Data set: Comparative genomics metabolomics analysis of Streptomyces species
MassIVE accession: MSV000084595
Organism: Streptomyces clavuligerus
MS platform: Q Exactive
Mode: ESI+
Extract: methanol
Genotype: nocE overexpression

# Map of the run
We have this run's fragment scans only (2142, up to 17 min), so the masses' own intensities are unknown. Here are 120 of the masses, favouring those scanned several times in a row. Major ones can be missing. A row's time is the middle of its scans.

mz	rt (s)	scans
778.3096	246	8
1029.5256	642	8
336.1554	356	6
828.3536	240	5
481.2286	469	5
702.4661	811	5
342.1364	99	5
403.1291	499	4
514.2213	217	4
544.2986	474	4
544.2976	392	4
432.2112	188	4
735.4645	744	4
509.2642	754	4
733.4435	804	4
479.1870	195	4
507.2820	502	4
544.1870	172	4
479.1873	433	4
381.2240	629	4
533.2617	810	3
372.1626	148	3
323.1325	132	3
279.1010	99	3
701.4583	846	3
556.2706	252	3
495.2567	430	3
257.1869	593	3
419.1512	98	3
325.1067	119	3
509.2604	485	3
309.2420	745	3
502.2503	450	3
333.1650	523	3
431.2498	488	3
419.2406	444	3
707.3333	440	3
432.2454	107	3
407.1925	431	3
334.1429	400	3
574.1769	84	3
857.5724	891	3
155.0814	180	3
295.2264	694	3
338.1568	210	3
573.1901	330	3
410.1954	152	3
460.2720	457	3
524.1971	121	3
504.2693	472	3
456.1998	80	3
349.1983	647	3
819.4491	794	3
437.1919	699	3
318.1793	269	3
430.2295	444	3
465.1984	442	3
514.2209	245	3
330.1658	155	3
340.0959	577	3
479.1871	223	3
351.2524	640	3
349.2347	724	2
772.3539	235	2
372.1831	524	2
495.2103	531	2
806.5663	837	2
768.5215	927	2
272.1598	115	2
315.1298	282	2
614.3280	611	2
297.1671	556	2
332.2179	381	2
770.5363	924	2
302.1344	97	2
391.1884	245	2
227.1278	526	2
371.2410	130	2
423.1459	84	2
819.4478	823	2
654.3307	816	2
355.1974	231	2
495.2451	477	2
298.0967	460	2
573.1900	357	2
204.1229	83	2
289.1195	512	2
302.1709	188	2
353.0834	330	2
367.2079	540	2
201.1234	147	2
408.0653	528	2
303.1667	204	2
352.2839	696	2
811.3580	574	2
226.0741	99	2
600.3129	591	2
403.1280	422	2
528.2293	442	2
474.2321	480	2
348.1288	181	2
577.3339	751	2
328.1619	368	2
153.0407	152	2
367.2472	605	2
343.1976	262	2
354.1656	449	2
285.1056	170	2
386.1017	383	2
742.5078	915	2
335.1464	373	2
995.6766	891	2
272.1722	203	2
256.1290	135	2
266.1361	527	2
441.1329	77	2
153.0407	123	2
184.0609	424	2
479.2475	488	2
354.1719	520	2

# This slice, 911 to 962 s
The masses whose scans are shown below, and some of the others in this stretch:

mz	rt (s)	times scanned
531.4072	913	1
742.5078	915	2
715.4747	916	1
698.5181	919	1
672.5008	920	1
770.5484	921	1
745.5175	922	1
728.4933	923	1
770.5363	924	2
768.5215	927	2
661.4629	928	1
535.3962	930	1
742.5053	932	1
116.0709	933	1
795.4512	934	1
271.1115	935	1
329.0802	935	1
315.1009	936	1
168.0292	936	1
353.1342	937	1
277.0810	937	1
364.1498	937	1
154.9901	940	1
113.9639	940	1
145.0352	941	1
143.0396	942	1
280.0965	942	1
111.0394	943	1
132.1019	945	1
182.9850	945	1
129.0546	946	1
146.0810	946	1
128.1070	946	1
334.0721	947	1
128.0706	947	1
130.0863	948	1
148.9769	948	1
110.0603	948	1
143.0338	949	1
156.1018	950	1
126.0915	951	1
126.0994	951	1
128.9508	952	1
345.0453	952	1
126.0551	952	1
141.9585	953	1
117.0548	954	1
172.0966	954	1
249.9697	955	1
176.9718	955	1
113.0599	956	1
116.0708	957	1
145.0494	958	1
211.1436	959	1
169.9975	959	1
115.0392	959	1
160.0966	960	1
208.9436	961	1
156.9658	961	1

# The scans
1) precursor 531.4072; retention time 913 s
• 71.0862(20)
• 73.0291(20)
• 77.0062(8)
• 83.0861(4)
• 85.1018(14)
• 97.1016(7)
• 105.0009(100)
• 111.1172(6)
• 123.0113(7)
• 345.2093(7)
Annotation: [M+H]+ of C30H58O5S; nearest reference CCCCCCCCCCCCOC(=O)CCSCCC(=O)OCCCCCCC(O)CCCCC, or a close isomer. The spectrum does not place double bonds or branches.
Assigned peaks:
  71.0862 C5H11+
  73.0291 C3H5O2+
  77.0062 C2H5OS+
  83.0861 C6H11+
  85.1018 C6H13+
  97.1016 C7H13+
  105.0009 C3H5O2S+
  111.1172 C8H15+
  123.0113 C3H7O3S+
  345.2093 C18H33O4S+ (loss of C12H26O)

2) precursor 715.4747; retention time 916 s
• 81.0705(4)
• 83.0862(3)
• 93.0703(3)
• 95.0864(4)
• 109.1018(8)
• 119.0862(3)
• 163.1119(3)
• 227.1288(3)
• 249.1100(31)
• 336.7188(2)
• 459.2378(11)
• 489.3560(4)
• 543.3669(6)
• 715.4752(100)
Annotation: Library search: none. Ranked ion formulas (unconfirmed): C40H68NaO9+, score 0.60. Top candidate: [M+Na]+ of C40H68O9. If C40H68NaO9+: assigned ions: 543.3669 C31H52NaO6+, 489.3560 C28H50NaO5+, 459.2378 C24H36NaO7+, 249.1100 C12H18NaO4+, 227.1288 C12H19O4+, 163.1119 C11H15O+, 119.0862 C9H11+, 109.1018 C8H13+, 95.0864 C7H11+, 93.0703 C7H9+, 83.0862 C6H11+, 81.0705 C6H9+.

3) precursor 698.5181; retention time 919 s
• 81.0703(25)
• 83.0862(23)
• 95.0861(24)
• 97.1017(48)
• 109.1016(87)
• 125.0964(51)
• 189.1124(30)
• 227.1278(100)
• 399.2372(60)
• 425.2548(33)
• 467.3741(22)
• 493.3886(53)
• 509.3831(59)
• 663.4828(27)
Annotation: Best ion formula, uncertain: C39H72NO9+.
Assigned peaks:
  81.0703 C6H9+
  83.0862 C6H11+
  95.0861 C7H11+
  97.1017 C7H13+
  109.1016 C8H13+
  125.0964 C8H13O+
  189.1124 C9H17O4+
  227.1278 C12H19O4+
  399.2372 C21H35O7+
  425.2548 C23H37O7+
  467.3741 C28H51O5+
  493.3886 C30H53O5+
  509.3831 C30H53O6+ (loss of C9H19NO3)
  663.4828 C39H67O8+ (loss of H2O + NH3)

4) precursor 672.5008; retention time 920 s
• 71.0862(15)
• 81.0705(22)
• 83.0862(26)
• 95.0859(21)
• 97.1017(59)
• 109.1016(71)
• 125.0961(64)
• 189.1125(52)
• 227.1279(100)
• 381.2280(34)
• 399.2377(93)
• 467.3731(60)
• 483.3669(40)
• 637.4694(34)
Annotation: Best ion formula, uncertain: C37H70NO9+.
Assigned peaks:
  71.0862 C5H11+
  81.0705 C6H9+
  83.0862 C6H11+
  95.0859 C7H11+
  97.1017 C7H13+
  109.1016 C8H13+
  125.0961 C8H13O+
  189.1125 C9H17O4+
  227.1279 C12H19O4+
  399.2377 C21H35O7+
  467.3731 C28H51O5+
  637.4694 C37H65O8+ (loss of H2O + NH3)

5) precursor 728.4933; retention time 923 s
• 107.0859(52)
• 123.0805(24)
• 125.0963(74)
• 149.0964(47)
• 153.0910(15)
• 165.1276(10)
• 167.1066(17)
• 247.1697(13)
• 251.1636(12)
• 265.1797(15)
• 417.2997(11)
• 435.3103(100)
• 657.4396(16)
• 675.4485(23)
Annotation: Likely formula C39H66O11 ([M+NH4]+, ion C39H70NO11+).
Assigned peaks:
  107.0859 C8H11+
  123.0805 C8H11O+
  125.0963 C8H13O+
  149.0964 C10H13O+
  153.0910 C9H13O2+
  165.1276 C11H17O+
  167.1066 C10H15O2+
  247.1697 C16H23O2+
  265.1797 C16H25O3+
  417.2997 C26H41O4+
  435.3103 C26H43O5+
  657.4396 C39H61O8+
  675.4485 C39H63O9+ (loss of 2 H2O + NH3)
Structure candidates for C39H66O11 [M+NH4]+, most likely first:
  O-Demethylabierixin, CC(=CC(C)C(=O)O)CCC(O)CC1CC(O)C(C)C2(O1)OC(C)(C1CCC(C)(C3OC(C4OC(O)(CO)C(C)CC4C)CC3C)O1)CC2C, p=0.07
  CC1CC(C)C(O)(CO)OC1C1CC(C)C(C2(C)CCC(C3(C)CC(C)C4(OC(CC5CCC(C)C(C(C)C(=O)O)O5)CC(O)C4C)O3)O2)O1 (in silico), p=0.04
  C=CCOC(=O)C(C)C(OC)C(C)C1OC2(CCC(C)(C3CCC(CC)(C4OC(C5OC(O)(CO)C(C)CC5C)CC4C)O3)O2)CC(O)C1C, p=0.03
  something else, p=0.86

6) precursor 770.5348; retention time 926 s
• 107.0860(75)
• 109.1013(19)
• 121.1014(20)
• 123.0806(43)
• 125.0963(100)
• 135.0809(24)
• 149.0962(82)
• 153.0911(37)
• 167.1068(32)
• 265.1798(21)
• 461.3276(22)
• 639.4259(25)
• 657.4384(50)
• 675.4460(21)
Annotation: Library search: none. No confident formula. By mass alone: 149.0962 C10H13O+, 135.0809 C9H11O+, 125.0963 C8H13O+, 123.0806 C8H11O+, 121.1014 C9H13+, 109.1013 C8H13+, 107.0860 C8H11+.

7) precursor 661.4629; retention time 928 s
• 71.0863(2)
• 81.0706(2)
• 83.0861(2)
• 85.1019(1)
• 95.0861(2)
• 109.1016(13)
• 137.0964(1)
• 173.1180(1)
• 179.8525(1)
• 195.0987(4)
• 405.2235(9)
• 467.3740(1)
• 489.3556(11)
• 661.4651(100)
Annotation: Best ion formula, uncertain: C37H66NaO8+.
Assigned peaks:
  71.0863 C5H11+
  81.0706 C6H9+
  83.0861 C6H11+
  85.1019 C6H13+
  95.0861 C7H11+
  109.1016 C8H13+
  137.0964 C9H13O+
  173.1180 C9H17O3+
  195.0987 C9H16NaO3+
  467.3740 C28H51O5+ (loss of C9H15NaO3)
  489.3556 C28H50NaO5+ (loss of C9H16O3)
  661.4651 C37H66NaO8+ precursor

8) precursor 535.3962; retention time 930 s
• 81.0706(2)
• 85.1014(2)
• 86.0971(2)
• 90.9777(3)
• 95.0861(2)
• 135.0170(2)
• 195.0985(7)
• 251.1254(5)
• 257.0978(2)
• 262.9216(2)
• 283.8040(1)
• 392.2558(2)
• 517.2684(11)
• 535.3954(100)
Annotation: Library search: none. No confident formula. By mass alone: 95.0861 C7H11+, 86.0971 C5H12N+, 85.1014 C6H13+, 81.0706 C6H9+.

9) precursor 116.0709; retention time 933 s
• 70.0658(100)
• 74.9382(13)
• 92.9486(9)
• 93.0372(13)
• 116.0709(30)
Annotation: The ion is C5H10NO2+. Possibly formed in the source.
Assigned peaks:
  70.0658 C4H8N+ (loss of CH2O2)
  116.0709 C5H10NO2+ precursor

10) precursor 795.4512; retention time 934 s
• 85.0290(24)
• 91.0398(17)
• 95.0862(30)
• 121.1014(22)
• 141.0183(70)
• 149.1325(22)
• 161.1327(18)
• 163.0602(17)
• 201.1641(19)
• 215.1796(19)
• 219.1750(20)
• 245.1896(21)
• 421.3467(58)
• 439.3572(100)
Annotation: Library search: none. No confident formula. By mass alone: 163.0602 C6H11O5+, 161.1327 C12H17+, 149.1325 C11H17+, 141.0183 C6H5O4+, 121.1014 C9H13+, 95.0862 C7H11+, 85.0290 C4H5O2+.

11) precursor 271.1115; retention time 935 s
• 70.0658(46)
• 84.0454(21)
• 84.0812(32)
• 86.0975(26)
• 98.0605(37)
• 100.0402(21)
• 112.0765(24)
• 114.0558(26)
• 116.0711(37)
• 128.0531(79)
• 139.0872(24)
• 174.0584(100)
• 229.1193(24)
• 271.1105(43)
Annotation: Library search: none. No confident formula. By mass alone: 139.0872 C7H11N2O+, 116.0711 C5H10NO2+, 112.0765 C6H10NO+, 98.0605 C5H8NO+, 84.0812 C5H10N+.

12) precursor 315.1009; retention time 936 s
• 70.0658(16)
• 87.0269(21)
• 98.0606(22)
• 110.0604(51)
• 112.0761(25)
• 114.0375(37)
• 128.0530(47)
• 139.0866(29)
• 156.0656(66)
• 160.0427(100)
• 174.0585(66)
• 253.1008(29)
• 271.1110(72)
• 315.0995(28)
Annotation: Likely formula C13H18N2O5S ([M+H]+, ion C13H19N2O5S+).
Assigned peaks:
  70.0658 C4H8N+
  87.0269 C4H7S+
  98.0606 C5H8NO+
  110.0604 C6H8NO+
  112.0761 C6H10NO+
  114.0375 C5H8NS+
  128.0530 C6H10NS+ (loss of C7H9NO5)
  139.0866 C7H11N2O+ (loss of C6H8O4S)
  156.0656 C7H10NO3+ (loss of C6H9NO2S)
  160.0427 C6H10NO2S+ (loss of C7H9NO3)
  174.0585 C7H12NO2S+ (loss of C6H7NO3)
  253.1008 C12H17N2O2S+ (loss of CH2O3)
  271.1110 C12H19N2O3S+ (loss of CO2)
  315.0995 C13H19N2O5S+ precursor

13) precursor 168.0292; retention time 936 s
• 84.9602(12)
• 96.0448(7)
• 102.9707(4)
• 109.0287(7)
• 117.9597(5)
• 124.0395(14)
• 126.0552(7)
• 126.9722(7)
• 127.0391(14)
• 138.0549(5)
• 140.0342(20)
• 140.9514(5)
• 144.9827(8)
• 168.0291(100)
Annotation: Likely formula C7H5NO4 ([M+H]+, ion C7H6NO4+).

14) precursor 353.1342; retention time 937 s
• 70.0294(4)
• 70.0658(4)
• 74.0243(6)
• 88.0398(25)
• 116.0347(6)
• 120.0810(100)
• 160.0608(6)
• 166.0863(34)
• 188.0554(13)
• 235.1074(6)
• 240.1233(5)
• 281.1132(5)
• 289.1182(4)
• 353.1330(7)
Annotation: Likely formula C16H20N2O7 ([M+H]+, ion C16H21N2O7+).
Assigned peaks:
  70.0294 C3H4NO+
  74.0243 C2H4NO2+
  88.0398 C3H6NO2+
  116.0347 C4H6NO3+
  120.0810 C8H10N+
  160.0608 C6H10NO4+ (loss of C10H11NO3)
  166.0863 C9H12NO2+ (loss of C7H9NO5)
  188.0554 C7H10NO5+ (loss of C9H11NO2)
  235.1074 C12H15N2O3+ (loss of C4H6O4)
  240.1233 C12H18NO4+ (loss of C4H3NO3)
  281.1132 C13H17N2O5+ (loss of C3H4O2)
  289.1182 C15H17N2O4+ (loss of CH2O2 + H2O)
  353.1330 C16H21N2O7+ precursor

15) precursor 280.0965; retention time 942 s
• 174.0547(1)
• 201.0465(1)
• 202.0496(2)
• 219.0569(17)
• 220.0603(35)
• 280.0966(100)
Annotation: Reads as calcium adduct ion (CaC11H18N3O3+).

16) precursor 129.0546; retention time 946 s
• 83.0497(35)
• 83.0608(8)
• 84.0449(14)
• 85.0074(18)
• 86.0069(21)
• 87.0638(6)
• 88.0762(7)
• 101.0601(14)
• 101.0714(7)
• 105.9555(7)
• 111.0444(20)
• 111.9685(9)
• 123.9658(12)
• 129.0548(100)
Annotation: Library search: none. No confident formula. Precursor loses H2O to 111.0444, CO to 101.0601, CH2O2 to 83.0497. By mass alone: 111.0444 C6H7O2+, 101.0601 C5H9O2+, 84.0449 C4H6NO+, 83.0608 C4H7N2+, 83.0497 C5H7O+.

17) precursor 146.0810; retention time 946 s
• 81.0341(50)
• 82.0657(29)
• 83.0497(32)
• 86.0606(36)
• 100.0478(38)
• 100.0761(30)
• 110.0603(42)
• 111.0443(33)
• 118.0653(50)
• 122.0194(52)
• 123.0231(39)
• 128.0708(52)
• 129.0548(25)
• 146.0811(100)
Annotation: The ion is C6H12NO3+.
Assigned peaks:
  81.0341 C5H5O+
  82.0657 C5H8N+ (loss of CH2O2 + H2O)
  83.0497 C5H7O+ (loss of CH5NO2)
  86.0606 C4H8NO+ (loss of C2H4O2)
  100.0761 C5H10NO+ (loss of CH2O2)
  110.0603 C6H8NO+ (loss of 2 H2O)
  111.0443 C6H7O2+ (loss of H2O + NH3)
  128.0708 C6H10NO2+ (loss of H2O)
  129.0548 C6H9O3+ (loss of NH3)
  146.0811 C6H12NO3+ precursor

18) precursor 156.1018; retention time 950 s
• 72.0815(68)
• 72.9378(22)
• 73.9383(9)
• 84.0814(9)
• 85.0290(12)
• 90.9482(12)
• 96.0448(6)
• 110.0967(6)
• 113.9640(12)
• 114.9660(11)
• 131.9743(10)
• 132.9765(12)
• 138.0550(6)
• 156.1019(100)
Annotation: The ion is C8H14NO2+.
Assigned peaks:
  72.0815 C4H10N+ (loss of C4H4O2)
  84.0814 C5H10N+ (loss of C3H4O2)
  85.0290 C4H5O2+ (loss of C4H9N)
  96.0448 C5H6NO+ (loss of C3H8O)
  110.0967 C7H12N+ (loss of CH2O2)
  156.1019 C8H14NO2+ precursor

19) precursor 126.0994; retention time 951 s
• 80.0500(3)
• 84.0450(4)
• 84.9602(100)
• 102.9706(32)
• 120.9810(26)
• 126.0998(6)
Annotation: Best ion formula, uncertain: C8H13O+. What was isolated is the M+1 isotope of that ion.

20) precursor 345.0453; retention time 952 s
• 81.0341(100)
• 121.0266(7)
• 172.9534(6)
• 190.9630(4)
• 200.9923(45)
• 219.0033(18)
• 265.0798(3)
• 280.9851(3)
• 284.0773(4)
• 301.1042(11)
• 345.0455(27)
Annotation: Level 2: Thymidine 5'-monophosphate | C10H15N2O8P | [M+Na]+ | Cc1cn(C2CC(O)C(COP(=O)(O)O)O2)c(=O)[nH]c1=O Stereochemistry is not determined.
Assigned peaks:
  81.0341 C5H5O+
  121.0266 C5H6NaO2+
  200.9923 C5H7NaO5P+ (loss of C5H8N2O3)
  265.0798 C10H14N2NaO5+ (loss of HPO3)
  345.0455 C10H15N2NaO8P+ precursor

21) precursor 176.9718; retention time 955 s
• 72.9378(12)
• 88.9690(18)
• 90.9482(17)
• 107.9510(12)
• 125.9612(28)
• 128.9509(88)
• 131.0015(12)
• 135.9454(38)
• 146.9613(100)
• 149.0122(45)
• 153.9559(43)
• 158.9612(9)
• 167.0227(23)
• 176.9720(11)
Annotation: Reads as iron adduct ion (FeC4H6N2ONa+).

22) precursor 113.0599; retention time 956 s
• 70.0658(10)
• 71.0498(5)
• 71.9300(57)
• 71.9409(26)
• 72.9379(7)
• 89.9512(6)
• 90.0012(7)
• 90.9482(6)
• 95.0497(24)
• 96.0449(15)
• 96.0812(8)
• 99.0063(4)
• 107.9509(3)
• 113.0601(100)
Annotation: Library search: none. No confident formula. Precursor loses H2O to 95.0497. By mass alone: 95.0497 C6H7O+, 71.0498 C4H7O+.

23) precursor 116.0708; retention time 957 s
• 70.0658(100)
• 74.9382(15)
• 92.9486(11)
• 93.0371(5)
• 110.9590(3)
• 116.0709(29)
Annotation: Likely Proline, O=C(O)C1CCCN1 or a close isomer (C5H9NO2, [M+H]+).
Assigned peaks:
  70.0658 C4H8N+ (loss of CH2O2)
  116.0709 C5H10NO2+ precursor
Structure candidates for C5H9NO2 [M+H]+, most likely first:
  Proline, O=C(O)C1CCCN1, p=0.48
  something else, p=0.52

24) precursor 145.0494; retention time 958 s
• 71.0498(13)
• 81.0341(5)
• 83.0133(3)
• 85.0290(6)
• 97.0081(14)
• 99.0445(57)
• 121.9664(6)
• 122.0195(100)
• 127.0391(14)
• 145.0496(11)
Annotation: The ion is C6H9O4+. Much of the strong signal is not assigned to this ion.

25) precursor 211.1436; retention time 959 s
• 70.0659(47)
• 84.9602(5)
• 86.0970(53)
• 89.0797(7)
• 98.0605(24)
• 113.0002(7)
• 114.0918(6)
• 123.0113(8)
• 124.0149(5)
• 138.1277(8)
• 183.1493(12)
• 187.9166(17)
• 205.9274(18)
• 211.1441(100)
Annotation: [M+H]+ of C11H18N2O2; a weak lead is Cyclo(proline-leucine), CC(C)CC1NC(=O)C2CCCN2C1=O or something close to it.
Assigned peaks:
  70.0659 C4H8N+ (loss of C7H11NO2)
  86.0970 C5H12N+ (loss of C6H7NO2)
  98.0605 C5H8NO+ (loss of C6H11NO)
  114.0918 C6H12NO+ (loss of C5H7NO)
  138.1277 C9H16N+ (loss of C2H3NO2)
  183.1493 C10H19N2O+ (loss of CO)
  211.1441 C11H19N2O2+ precursor

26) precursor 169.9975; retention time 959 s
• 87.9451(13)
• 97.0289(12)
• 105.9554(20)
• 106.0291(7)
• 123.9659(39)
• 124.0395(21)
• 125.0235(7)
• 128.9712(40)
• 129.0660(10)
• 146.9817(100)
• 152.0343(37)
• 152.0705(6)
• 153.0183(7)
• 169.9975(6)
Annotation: Reads as calcium adduct ion (CaC2H7N2O3Na+).

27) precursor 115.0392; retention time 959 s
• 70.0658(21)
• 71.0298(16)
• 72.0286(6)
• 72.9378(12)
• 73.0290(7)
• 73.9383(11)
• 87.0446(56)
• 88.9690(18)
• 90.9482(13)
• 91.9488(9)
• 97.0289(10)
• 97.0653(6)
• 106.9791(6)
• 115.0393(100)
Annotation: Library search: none. No confident formula. Precursor loses H2O to 97.0289, CO to 87.0446, C2H2O to 73.0290. By mass alone: 97.0289 C5H5O2+, 87.0446 C4H7O2+, 73.0290 C3H5O2+.

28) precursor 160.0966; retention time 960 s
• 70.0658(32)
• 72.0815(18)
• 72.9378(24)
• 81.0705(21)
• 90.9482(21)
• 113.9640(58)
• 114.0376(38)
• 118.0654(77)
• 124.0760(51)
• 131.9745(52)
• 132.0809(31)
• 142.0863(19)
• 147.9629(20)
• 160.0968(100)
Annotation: Likely formula C7H13NO3 ([M+H]+, ion C7H14NO3+). Much of the strong signal is not assigned to this ion.

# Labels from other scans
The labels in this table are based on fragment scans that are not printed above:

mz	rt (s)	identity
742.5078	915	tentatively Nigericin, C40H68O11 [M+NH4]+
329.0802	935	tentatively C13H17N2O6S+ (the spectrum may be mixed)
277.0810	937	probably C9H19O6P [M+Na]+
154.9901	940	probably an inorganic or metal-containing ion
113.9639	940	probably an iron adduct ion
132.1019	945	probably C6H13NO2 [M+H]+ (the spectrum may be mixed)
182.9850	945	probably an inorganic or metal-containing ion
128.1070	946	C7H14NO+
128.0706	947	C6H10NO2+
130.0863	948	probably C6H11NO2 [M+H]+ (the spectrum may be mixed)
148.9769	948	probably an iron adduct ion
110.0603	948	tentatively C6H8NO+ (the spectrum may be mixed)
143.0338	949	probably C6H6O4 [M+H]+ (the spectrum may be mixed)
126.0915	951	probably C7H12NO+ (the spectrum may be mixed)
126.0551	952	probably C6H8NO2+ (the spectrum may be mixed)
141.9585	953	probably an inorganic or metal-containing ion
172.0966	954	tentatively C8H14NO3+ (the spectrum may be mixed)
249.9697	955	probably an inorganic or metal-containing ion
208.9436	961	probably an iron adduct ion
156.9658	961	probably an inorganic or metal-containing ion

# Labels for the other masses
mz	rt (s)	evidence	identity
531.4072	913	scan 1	tentatively CCCCCCCCCCCCOC(=O)CCSCCC(=O)OCCCCCCC(O)CCCCC or an isomer, C30H58O5S [M+H]+, usually a lab contaminant
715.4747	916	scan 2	unknown
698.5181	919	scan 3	tentatively C39H72NO9+
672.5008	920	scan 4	tentatively C37H70NO9+
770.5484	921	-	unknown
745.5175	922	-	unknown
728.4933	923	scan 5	probably C39H66O11 [M+NH4]+
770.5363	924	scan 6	unknown
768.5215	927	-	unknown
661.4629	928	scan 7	tentatively C37H66NaO8+
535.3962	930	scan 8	unknown
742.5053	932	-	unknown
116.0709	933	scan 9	C5H10NO2+
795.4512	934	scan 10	unknown
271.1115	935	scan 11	unknown
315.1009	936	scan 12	probably C13H18N2O5S [M+H]+
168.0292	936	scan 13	probably C7H5NO4 [M+H]+
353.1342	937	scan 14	probably C16H20N2O7 [M+H]+
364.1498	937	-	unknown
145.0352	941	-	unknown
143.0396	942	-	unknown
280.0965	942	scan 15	probably a calcium adduct ion
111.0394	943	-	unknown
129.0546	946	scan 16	unknown
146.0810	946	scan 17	C6H12NO3+
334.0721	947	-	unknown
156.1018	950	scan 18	C8H14NO2+
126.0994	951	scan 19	perhaps an isotope peak of C8H13O+
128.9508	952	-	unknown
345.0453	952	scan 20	putatively Thymidine 5'-monophosphate, C10H15N2O8P [M+Na]+
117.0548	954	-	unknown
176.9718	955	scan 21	probably an iron adduct ion
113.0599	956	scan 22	unknown
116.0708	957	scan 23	likely Proline or an isomer, C5H9NO2 [M+H]+
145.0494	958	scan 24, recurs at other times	probably C6H9O4+ (the spectrum may be mixed) (perhaps background, or a peak's tail)
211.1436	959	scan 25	tentatively Cyclo(proline-leucine) or an isomer, C11H18N2O2 [M+H]+
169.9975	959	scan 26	probably a calcium adduct ion
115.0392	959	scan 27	unknown
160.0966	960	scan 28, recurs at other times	probably C7H13NO3 [M+H]+ (the spectrum may be mixed) (perhaps background, or a peak's tail)